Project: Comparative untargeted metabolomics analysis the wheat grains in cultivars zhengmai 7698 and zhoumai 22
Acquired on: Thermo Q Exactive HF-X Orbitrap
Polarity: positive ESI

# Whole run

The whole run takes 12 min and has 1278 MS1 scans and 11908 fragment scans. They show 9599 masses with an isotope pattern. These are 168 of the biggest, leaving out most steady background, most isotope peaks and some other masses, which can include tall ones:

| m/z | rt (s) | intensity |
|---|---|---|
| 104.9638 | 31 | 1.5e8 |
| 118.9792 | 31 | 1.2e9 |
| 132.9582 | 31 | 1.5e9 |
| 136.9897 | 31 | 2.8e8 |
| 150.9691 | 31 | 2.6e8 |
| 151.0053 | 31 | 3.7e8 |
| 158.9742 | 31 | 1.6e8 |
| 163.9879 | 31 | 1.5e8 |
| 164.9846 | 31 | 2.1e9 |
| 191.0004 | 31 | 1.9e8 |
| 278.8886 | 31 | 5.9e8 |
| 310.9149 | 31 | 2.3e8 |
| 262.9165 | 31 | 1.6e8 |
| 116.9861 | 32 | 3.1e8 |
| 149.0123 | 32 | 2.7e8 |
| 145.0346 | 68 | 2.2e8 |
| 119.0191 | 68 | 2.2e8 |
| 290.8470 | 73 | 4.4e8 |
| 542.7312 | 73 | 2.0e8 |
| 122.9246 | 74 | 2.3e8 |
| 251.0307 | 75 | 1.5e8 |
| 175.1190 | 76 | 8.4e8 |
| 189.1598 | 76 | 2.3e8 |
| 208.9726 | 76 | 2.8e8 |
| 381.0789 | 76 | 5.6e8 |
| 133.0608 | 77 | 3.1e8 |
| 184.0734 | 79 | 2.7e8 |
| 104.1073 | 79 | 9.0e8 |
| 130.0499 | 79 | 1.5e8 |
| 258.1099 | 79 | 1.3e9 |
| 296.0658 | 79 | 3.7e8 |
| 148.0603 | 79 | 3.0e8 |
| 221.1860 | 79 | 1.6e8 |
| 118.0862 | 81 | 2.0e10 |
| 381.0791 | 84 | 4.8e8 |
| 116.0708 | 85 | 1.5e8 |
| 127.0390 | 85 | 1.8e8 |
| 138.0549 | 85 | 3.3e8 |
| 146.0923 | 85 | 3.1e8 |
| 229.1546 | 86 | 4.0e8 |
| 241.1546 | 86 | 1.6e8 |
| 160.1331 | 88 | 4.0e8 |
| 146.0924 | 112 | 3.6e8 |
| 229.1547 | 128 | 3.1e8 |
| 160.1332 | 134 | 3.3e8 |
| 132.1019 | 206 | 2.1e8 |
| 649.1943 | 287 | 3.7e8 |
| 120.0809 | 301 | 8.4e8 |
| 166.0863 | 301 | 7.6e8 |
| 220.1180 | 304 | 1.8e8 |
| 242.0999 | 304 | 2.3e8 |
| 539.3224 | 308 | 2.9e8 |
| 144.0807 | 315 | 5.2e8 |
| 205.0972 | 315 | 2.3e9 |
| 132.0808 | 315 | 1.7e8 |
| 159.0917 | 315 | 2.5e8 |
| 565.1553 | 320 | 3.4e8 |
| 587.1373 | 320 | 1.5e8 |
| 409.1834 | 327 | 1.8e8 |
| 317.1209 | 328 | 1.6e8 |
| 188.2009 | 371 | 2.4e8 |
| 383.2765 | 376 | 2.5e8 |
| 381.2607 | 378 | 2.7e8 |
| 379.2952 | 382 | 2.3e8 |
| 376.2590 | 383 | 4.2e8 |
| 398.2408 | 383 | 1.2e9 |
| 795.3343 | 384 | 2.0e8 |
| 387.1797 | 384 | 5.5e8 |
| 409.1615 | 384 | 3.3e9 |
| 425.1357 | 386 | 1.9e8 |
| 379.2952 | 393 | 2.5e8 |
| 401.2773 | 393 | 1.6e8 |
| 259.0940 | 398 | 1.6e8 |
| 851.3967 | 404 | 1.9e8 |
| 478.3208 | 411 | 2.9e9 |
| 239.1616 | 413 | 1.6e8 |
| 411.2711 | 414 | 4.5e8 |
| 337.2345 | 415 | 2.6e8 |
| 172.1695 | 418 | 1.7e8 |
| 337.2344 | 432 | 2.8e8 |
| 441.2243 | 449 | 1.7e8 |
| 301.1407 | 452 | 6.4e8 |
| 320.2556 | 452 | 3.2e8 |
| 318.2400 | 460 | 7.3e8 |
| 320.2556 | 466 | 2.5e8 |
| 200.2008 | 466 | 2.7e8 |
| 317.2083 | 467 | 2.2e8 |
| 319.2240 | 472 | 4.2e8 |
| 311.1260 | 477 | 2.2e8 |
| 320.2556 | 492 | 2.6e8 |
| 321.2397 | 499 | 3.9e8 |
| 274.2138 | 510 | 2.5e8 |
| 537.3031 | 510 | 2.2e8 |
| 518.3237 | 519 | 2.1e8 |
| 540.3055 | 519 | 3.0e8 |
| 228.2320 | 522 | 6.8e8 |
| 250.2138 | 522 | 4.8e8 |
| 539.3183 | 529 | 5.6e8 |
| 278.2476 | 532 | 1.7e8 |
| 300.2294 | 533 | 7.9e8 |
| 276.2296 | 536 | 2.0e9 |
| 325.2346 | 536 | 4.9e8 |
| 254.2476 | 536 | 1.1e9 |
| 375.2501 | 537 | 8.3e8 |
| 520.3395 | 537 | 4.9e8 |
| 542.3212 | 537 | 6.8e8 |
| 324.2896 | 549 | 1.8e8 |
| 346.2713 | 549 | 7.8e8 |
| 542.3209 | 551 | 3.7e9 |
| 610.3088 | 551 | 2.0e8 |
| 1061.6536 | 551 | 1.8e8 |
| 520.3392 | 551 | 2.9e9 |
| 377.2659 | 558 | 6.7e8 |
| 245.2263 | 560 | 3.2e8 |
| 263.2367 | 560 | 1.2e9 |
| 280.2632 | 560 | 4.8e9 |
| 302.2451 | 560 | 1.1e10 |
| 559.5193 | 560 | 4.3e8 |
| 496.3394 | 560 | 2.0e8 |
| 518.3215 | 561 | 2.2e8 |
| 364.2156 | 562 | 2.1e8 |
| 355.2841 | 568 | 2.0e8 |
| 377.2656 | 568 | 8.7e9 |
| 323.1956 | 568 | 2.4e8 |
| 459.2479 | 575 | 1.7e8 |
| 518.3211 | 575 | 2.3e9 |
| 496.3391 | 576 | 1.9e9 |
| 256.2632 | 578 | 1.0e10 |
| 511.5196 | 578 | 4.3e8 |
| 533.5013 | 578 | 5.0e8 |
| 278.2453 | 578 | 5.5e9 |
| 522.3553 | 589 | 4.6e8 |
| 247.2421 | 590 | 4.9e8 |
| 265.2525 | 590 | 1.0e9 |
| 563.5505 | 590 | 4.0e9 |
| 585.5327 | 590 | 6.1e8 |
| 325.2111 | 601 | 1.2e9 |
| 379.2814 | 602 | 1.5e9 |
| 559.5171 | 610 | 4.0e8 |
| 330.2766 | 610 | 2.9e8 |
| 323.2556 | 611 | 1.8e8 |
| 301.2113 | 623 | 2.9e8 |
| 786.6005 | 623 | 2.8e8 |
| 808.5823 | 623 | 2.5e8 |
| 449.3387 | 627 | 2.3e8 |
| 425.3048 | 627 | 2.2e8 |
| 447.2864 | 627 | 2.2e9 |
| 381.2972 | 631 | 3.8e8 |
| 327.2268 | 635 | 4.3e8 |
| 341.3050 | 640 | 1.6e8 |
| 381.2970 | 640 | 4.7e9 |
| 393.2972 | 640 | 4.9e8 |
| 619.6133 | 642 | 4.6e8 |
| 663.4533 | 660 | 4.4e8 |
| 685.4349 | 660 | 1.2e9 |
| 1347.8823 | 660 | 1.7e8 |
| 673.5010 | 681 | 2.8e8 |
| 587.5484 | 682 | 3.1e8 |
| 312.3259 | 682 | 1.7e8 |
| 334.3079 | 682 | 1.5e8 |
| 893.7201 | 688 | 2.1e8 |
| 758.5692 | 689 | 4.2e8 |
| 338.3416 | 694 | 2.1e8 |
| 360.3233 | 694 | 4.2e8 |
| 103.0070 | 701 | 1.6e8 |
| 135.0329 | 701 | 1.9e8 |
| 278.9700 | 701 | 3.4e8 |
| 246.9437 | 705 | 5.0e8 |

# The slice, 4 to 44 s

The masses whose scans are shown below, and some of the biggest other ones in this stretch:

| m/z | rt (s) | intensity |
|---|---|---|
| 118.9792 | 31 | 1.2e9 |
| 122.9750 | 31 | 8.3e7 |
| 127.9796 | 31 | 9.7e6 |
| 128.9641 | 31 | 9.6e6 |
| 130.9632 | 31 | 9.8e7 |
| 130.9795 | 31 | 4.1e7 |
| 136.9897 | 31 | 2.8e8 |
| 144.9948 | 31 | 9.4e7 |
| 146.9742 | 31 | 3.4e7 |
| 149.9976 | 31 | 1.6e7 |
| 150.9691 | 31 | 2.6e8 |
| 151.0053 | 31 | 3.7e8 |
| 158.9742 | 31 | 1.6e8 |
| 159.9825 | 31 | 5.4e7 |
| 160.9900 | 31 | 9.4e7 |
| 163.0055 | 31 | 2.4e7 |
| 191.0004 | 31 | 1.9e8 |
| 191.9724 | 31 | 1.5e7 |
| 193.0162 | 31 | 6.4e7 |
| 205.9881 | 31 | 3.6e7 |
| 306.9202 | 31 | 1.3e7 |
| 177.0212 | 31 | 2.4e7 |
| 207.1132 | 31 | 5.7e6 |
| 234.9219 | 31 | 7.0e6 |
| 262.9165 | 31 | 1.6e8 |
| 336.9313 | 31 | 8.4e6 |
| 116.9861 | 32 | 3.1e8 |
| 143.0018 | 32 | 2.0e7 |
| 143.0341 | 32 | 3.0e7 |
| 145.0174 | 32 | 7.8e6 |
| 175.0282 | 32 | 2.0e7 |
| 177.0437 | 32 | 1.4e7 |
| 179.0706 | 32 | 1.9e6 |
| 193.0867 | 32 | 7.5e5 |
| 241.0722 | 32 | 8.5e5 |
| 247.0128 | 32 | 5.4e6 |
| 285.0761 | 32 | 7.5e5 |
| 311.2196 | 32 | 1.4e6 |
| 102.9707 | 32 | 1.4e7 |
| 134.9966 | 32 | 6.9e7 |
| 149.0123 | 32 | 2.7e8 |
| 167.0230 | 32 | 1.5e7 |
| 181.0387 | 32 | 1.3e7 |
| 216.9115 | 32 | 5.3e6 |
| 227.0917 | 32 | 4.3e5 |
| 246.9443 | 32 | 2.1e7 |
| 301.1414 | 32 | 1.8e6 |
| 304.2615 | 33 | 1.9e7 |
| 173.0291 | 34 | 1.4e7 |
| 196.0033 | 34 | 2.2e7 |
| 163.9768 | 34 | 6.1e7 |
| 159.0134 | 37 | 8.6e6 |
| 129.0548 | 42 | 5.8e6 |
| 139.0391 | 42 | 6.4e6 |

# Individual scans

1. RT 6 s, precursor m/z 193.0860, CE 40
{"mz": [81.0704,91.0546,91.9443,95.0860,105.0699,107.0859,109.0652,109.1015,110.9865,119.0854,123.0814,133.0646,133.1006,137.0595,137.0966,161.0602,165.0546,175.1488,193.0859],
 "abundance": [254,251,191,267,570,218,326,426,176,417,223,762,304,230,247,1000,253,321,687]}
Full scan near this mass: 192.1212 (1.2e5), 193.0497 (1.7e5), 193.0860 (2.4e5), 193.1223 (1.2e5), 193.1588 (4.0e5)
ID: Ion formula C11H13O3+; adduct and structure open. Confidence 1.00. Likely class: Phenols.
Ranked candidates for C11H14O4 [M+H-H2O]+: Sinapyl alcohol, COc1cc(C=CCO)cc(OC)c1O 31%; other 69%
Fragment ions: m/z 81.0704 C6H9+ (C5H4O3 lost); m/z 91.0546 C7H7+ (C4H6O3 lost); m/z 95.0860 C7H11+ (C4H2O3 lost); m/z 105.0699 C8H9+ (C3H4O3 lost); m/z 107.0859 C8H11+ (C3H2O3 lost); m/z 109.0652 C7H9O+ (C4H4O2 lost); m/z 109.1015 C8H13+ (C3O3 lost); m/z 119.0854 C9H11+ (C2H2O3 lost); m/z 123.0814 C8H11O+ (C3H2O2 lost); m/z 133.0646 C9H9O+ (C2H4O2 lost); m/z 137.0595 C8H9O2+ (C3H4O lost); m/z 137.0966 C9H13O+ (C2O2 lost); m/z 161.0602 C10H9O2+ (CH4O lost); m/z 165.0546 C9H9O3+ (C2H4 lost); m/z 193.0859 precursor

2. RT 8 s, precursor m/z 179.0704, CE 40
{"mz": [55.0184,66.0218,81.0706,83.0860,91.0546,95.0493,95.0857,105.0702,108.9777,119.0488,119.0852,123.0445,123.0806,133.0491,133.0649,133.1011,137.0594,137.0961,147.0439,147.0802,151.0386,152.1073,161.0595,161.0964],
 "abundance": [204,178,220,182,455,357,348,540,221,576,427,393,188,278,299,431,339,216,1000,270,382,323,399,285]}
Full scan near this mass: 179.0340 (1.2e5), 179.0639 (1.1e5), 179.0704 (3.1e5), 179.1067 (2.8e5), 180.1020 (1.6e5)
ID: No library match. Formula: undetermined. Precursor loses H2O to 161.0595, CH4O to 147.0439, C2H4O2 to 119.0488, C2H2O3 to 105.0702. By mass alone: 123.0806 C8H11O+, 123.0445 C7H7O2+, 105.0702 C8H9+, 95.0493 C6H7O+, 91.0546 C7H7+, 81.0706 C6H9+, 55.0184 C3H3O+. The spectrum may be mixed.

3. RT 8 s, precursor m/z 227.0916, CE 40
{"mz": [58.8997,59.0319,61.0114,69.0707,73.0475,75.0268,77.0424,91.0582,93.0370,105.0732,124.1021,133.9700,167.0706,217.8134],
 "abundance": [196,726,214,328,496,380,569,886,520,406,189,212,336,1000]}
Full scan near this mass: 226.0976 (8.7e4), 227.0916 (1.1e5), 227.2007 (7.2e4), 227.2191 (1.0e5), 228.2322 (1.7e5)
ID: Best ion formula, uncertain: C11H15O5+. Another ion of the same compound would help confirm this. Some main peaks are unassigned, so the spectrum may be mixed. The spectrum may be mixed.

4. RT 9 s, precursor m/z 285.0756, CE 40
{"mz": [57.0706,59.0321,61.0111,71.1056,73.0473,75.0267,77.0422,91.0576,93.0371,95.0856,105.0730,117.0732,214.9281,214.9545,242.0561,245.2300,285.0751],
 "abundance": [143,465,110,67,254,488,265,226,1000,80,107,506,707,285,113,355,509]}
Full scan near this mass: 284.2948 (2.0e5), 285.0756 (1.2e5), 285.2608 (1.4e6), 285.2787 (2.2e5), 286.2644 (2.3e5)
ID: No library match. Formula: undetermined. By mass alone: 57.0706 C4H9+. The spectrum may be mixed.

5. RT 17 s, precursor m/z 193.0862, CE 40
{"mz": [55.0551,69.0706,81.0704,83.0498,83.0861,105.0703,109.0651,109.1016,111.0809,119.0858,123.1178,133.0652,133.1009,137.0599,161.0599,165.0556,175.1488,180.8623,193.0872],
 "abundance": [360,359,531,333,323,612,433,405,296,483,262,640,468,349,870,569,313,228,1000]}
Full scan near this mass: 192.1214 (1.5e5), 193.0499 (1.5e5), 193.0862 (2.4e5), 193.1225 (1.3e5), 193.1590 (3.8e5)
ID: Ion formula C11H13O3+; adduct and structure open. Confidence 0.98.
Fragment ions: m/z 55.0551 C4H7+ (C7H6O3 lost); m/z 69.0706 C5H9+ (C6H4O3 lost); m/z 81.0704 C6H9+ (C5H4O3 lost); m/z 83.0498 C5H7O+ (C6H6O2 lost); m/z 105.0703 C8H9+ (C3H4O3 lost); m/z 109.0651 C7H9O+ (C4H4O2 lost); m/z 109.1016 C8H13+ (C3O3 lost); m/z 111.0809 C7H11O+ (C4H2O2 lost); m/z 119.0858 C9H11+ (C2H2O3 lost); m/z 133.0652 C9H9O+ (C2H4O2 lost); m/z 137.0599 C8H9O2+ (C3H4O lost); m/z 161.0599 C10H9O2+ (CH4O lost); m/z 165.0556 C9H9O3+ (C2H4 lost); m/z 193.0872 precursor

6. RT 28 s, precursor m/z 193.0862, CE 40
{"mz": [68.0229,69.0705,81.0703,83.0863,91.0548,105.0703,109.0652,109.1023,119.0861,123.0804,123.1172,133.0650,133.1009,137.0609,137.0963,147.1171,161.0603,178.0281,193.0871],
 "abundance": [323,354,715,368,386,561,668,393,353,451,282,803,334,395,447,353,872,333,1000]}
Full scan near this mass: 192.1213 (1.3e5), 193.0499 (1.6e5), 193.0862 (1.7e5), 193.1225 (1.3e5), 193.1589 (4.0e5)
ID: Ion formula C11H13O3+; adduct and structure open. Confidence 1.00.
Fragment ions: m/z 69.0705 C5H9+ (C6H4O3 lost); m/z 81.0703 C6H9+ (C5H4O3 lost); m/z 91.0548 C7H7+ (C4H6O3 lost); m/z 105.0703 C8H9+ (C3H4O3 lost); m/z 109.0652 C7H9O+ (C4H4O2 lost); m/z 109.1023 C8H13+ (C3O3 lost); m/z 119.0861 C9H11+ (C2H2O3 lost); m/z 123.0804 C8H11O+ (C3H2O2 lost); m/z 133.0650 C9H9O+ (C2H4O2 lost); m/z 137.0609 C8H9O2+ (C3H4O lost); m/z 137.0963 C9H13O+ (C2O2 lost); m/z 161.0603 C10H9O2+ (CH4O lost); m/z 193.0871 precursor

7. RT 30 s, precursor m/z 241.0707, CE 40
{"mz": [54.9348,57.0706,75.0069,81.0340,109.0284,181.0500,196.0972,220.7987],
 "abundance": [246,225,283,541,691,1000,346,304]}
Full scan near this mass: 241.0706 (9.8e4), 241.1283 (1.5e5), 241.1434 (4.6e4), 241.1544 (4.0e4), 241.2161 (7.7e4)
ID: Ion formula C11H13O6+; adduct and structure open. Confidence 0.98.
Fragment ions: m/z 57.0706 C4H9+ (C7H4O6 lost); m/z 75.0069 C2H3O3+ (C9H10O3 lost); m/z 81.0340 C5H5O+ (C6H8O5 lost); m/z 109.0284 C6H5O2+ (C5H8O4 lost); m/z 181.0500 C9H9O4+ (C2H4O2 lost)

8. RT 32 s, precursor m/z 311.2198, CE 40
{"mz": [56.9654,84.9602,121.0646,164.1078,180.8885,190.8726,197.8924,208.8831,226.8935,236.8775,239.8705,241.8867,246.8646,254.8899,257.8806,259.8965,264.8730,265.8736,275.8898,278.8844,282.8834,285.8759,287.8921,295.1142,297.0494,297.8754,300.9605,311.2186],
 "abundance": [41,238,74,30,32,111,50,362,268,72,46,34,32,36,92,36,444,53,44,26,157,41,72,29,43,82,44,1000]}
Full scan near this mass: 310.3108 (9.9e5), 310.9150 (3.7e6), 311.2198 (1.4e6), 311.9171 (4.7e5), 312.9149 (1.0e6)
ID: Best ion formula, uncertain: C16H32NaO4+. Another ion of the same compound would help confirm this. Some main peaks are unassigned, so the spectrum may be mixed. The spectrum may be mixed.

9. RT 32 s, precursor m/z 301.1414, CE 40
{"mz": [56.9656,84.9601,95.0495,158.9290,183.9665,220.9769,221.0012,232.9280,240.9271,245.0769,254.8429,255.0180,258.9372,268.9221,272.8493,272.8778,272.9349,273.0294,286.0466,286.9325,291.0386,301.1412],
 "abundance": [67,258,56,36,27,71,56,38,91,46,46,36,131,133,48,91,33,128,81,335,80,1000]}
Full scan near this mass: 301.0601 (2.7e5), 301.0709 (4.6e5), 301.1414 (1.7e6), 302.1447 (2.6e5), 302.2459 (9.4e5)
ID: Ion formula C16H22NaO4+; adduct and structure open. Another ion of the same compound would help confirm this.

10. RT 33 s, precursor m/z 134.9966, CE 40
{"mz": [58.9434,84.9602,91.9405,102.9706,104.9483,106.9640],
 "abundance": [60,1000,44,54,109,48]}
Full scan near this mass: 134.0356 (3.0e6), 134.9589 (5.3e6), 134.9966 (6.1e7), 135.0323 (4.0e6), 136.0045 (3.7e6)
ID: Likely inorganic or metal-containing ion. Confidence 0.80.

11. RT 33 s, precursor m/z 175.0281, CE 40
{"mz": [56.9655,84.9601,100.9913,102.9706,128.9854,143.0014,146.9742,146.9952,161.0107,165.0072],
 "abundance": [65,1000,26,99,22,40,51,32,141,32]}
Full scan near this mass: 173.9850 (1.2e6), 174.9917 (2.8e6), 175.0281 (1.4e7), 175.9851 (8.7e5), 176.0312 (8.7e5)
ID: Likely inorganic or metal-containing ion. Confidence 0.80.

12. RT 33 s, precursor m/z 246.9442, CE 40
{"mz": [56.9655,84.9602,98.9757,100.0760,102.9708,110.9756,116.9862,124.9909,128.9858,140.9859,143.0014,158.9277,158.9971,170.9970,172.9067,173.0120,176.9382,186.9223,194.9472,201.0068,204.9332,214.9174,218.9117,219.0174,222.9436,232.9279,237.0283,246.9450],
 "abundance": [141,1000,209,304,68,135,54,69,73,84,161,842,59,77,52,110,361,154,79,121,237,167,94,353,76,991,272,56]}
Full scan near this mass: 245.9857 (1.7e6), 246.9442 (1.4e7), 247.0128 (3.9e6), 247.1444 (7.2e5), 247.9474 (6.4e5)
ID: Likely inorganic or metal-containing ion. Confidence 0.80.

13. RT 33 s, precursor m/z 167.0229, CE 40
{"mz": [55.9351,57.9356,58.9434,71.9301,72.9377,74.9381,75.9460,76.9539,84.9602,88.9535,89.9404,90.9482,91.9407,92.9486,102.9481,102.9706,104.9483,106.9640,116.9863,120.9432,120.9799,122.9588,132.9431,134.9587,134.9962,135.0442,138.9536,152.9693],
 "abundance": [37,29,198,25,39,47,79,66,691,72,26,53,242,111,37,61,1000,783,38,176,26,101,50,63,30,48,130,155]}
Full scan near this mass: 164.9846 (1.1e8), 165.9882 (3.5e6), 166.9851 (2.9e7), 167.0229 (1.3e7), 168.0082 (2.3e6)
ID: Likely inorganic or metal-containing ion. Confidence 0.80. The spectrum may be mixed.

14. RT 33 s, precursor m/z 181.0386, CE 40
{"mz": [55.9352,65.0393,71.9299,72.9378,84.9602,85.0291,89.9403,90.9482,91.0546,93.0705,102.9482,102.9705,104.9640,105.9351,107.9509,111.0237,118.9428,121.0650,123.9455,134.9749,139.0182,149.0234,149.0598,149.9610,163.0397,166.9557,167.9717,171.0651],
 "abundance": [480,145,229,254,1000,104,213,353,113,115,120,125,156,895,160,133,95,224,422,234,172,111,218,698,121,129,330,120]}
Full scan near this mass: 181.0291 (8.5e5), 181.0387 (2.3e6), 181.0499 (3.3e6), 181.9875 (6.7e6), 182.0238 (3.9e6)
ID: Likely metal adduct ion. Confidence 0.55. The spectrum may be mixed.

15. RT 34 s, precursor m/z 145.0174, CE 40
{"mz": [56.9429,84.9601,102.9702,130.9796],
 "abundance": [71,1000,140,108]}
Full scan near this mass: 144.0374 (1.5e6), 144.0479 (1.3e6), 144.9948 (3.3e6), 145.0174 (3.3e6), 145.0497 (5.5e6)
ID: Likely inorganic or metal-containing ion. Confidence 0.80. The spectrum may be mixed.

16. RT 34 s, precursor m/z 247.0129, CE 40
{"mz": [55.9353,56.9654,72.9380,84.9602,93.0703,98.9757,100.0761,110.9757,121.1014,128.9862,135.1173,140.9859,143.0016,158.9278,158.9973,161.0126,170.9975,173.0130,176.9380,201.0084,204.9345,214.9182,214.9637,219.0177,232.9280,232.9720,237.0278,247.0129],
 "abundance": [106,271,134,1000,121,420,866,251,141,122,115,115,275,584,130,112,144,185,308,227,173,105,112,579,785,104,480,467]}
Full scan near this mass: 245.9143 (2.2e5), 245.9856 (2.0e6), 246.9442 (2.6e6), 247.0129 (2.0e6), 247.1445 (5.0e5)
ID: Likely inorganic or metal-containing ion. This scan alone may not settle the call. Confidence 0.78. The spectrum may be mixed.

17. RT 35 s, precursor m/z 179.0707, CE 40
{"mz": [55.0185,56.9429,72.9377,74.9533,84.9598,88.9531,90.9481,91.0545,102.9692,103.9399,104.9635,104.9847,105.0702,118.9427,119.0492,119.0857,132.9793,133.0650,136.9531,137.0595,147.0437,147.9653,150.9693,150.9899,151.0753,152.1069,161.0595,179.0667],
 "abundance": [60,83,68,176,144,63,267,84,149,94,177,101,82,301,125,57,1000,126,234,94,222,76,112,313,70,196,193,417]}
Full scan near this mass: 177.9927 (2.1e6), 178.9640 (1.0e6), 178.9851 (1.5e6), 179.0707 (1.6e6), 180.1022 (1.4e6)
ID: Best ion formula, uncertain: C10H11O3+. Another ion of the same compound would help confirm this. Some main peaks are unassigned, so the spectrum may be mixed. The spectrum may be mixed.

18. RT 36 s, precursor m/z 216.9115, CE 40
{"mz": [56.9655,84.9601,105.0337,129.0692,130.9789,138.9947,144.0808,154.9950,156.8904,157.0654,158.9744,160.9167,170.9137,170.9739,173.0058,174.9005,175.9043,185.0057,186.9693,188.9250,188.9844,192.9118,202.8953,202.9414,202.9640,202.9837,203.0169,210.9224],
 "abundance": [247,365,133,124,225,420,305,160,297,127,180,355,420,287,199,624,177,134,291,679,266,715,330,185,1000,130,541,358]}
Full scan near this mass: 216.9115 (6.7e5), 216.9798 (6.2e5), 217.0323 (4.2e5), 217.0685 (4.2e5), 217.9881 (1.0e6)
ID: Likely inorganic or metal-containing ion. Confidence 0.80. The spectrum may be mixed.

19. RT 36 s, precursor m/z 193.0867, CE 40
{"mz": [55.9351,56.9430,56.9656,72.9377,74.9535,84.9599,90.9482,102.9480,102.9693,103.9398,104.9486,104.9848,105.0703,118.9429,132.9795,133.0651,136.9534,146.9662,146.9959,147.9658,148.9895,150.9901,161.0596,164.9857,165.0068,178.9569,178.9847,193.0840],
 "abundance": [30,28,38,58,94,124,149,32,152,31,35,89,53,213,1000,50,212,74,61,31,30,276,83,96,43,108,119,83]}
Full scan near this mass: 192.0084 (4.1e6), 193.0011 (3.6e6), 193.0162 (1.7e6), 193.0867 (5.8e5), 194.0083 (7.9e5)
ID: Likely calcium adduct ion: CaC6H16N3Na+. Confidence 0.57. The spectrum may be mixed.

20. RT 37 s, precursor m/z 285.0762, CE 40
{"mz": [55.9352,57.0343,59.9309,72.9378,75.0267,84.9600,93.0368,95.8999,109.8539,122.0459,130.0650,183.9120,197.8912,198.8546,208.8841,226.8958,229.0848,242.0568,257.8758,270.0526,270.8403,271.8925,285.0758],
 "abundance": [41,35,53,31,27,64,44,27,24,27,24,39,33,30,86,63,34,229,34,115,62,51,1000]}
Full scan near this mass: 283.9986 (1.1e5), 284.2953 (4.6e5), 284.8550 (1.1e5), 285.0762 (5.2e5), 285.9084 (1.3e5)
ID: Ion formula C16H13O5+; adduct and structure open. The spectrum may be mixed.

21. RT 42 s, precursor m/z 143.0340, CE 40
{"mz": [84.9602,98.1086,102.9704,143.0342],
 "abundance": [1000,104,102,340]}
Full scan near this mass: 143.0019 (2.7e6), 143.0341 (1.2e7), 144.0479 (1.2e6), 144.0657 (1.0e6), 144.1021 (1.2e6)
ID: Best ion formula, uncertain: C6H7O4+. Some main peaks are unassigned, so the spectrum may be mixed.

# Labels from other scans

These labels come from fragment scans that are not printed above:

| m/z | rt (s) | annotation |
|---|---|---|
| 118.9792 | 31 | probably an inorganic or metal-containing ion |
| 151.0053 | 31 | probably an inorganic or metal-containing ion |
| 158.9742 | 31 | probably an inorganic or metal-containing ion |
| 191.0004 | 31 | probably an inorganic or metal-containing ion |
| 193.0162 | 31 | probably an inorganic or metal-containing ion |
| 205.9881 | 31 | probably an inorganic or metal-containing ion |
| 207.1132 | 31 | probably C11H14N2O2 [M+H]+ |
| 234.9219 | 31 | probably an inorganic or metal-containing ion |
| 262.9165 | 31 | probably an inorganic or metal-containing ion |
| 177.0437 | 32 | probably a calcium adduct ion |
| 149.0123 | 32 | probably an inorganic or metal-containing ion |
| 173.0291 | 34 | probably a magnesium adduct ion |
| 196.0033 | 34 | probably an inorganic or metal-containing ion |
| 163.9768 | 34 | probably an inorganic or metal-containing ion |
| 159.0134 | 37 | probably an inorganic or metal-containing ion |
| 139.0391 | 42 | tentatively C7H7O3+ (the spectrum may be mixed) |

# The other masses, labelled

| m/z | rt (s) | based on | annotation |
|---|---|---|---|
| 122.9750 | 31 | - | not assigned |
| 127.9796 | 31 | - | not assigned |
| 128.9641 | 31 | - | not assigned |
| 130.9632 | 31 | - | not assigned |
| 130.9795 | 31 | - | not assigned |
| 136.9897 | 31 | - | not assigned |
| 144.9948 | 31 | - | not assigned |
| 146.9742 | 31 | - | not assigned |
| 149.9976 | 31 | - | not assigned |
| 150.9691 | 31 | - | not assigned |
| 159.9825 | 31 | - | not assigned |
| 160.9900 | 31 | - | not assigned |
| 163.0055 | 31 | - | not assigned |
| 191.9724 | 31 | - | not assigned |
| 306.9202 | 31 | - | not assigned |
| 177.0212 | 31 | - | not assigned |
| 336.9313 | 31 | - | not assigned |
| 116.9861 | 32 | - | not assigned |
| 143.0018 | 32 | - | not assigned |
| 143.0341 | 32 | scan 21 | tentatively C6H7O4+ (the spectrum may be mixed) |
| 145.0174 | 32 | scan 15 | probably an inorganic or metal-containing ion |
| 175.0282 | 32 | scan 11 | probably an inorganic or metal-containing ion |
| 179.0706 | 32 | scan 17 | tentatively C10H11O3+ (the spectrum may be mixed) |
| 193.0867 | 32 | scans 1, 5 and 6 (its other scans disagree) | C11H13O3+ |
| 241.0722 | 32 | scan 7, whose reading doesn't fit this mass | not assigned |
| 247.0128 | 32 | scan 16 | probably an inorganic or metal-containing ion |
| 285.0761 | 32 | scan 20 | probably C16H13O5+ (the spectrum may be mixed) |
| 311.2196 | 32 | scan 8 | tentatively C16H32NaO4+ (the spectrum may be mixed) |
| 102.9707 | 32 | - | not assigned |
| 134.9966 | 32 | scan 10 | probably an inorganic or metal-containing ion |
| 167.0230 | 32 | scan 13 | probably an inorganic or metal-containing ion |
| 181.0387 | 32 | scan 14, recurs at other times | probably a metal adduct ion (perhaps background, or a peak's tail) |
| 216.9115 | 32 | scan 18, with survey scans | probably an isotope peak of 214.9179 |
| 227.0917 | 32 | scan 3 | tentatively C11H15O5+ (the spectrum may be mixed) |
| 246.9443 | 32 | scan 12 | probably an inorganic or metal-containing ion |
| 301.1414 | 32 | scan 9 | probably C16H22NaO4+ |
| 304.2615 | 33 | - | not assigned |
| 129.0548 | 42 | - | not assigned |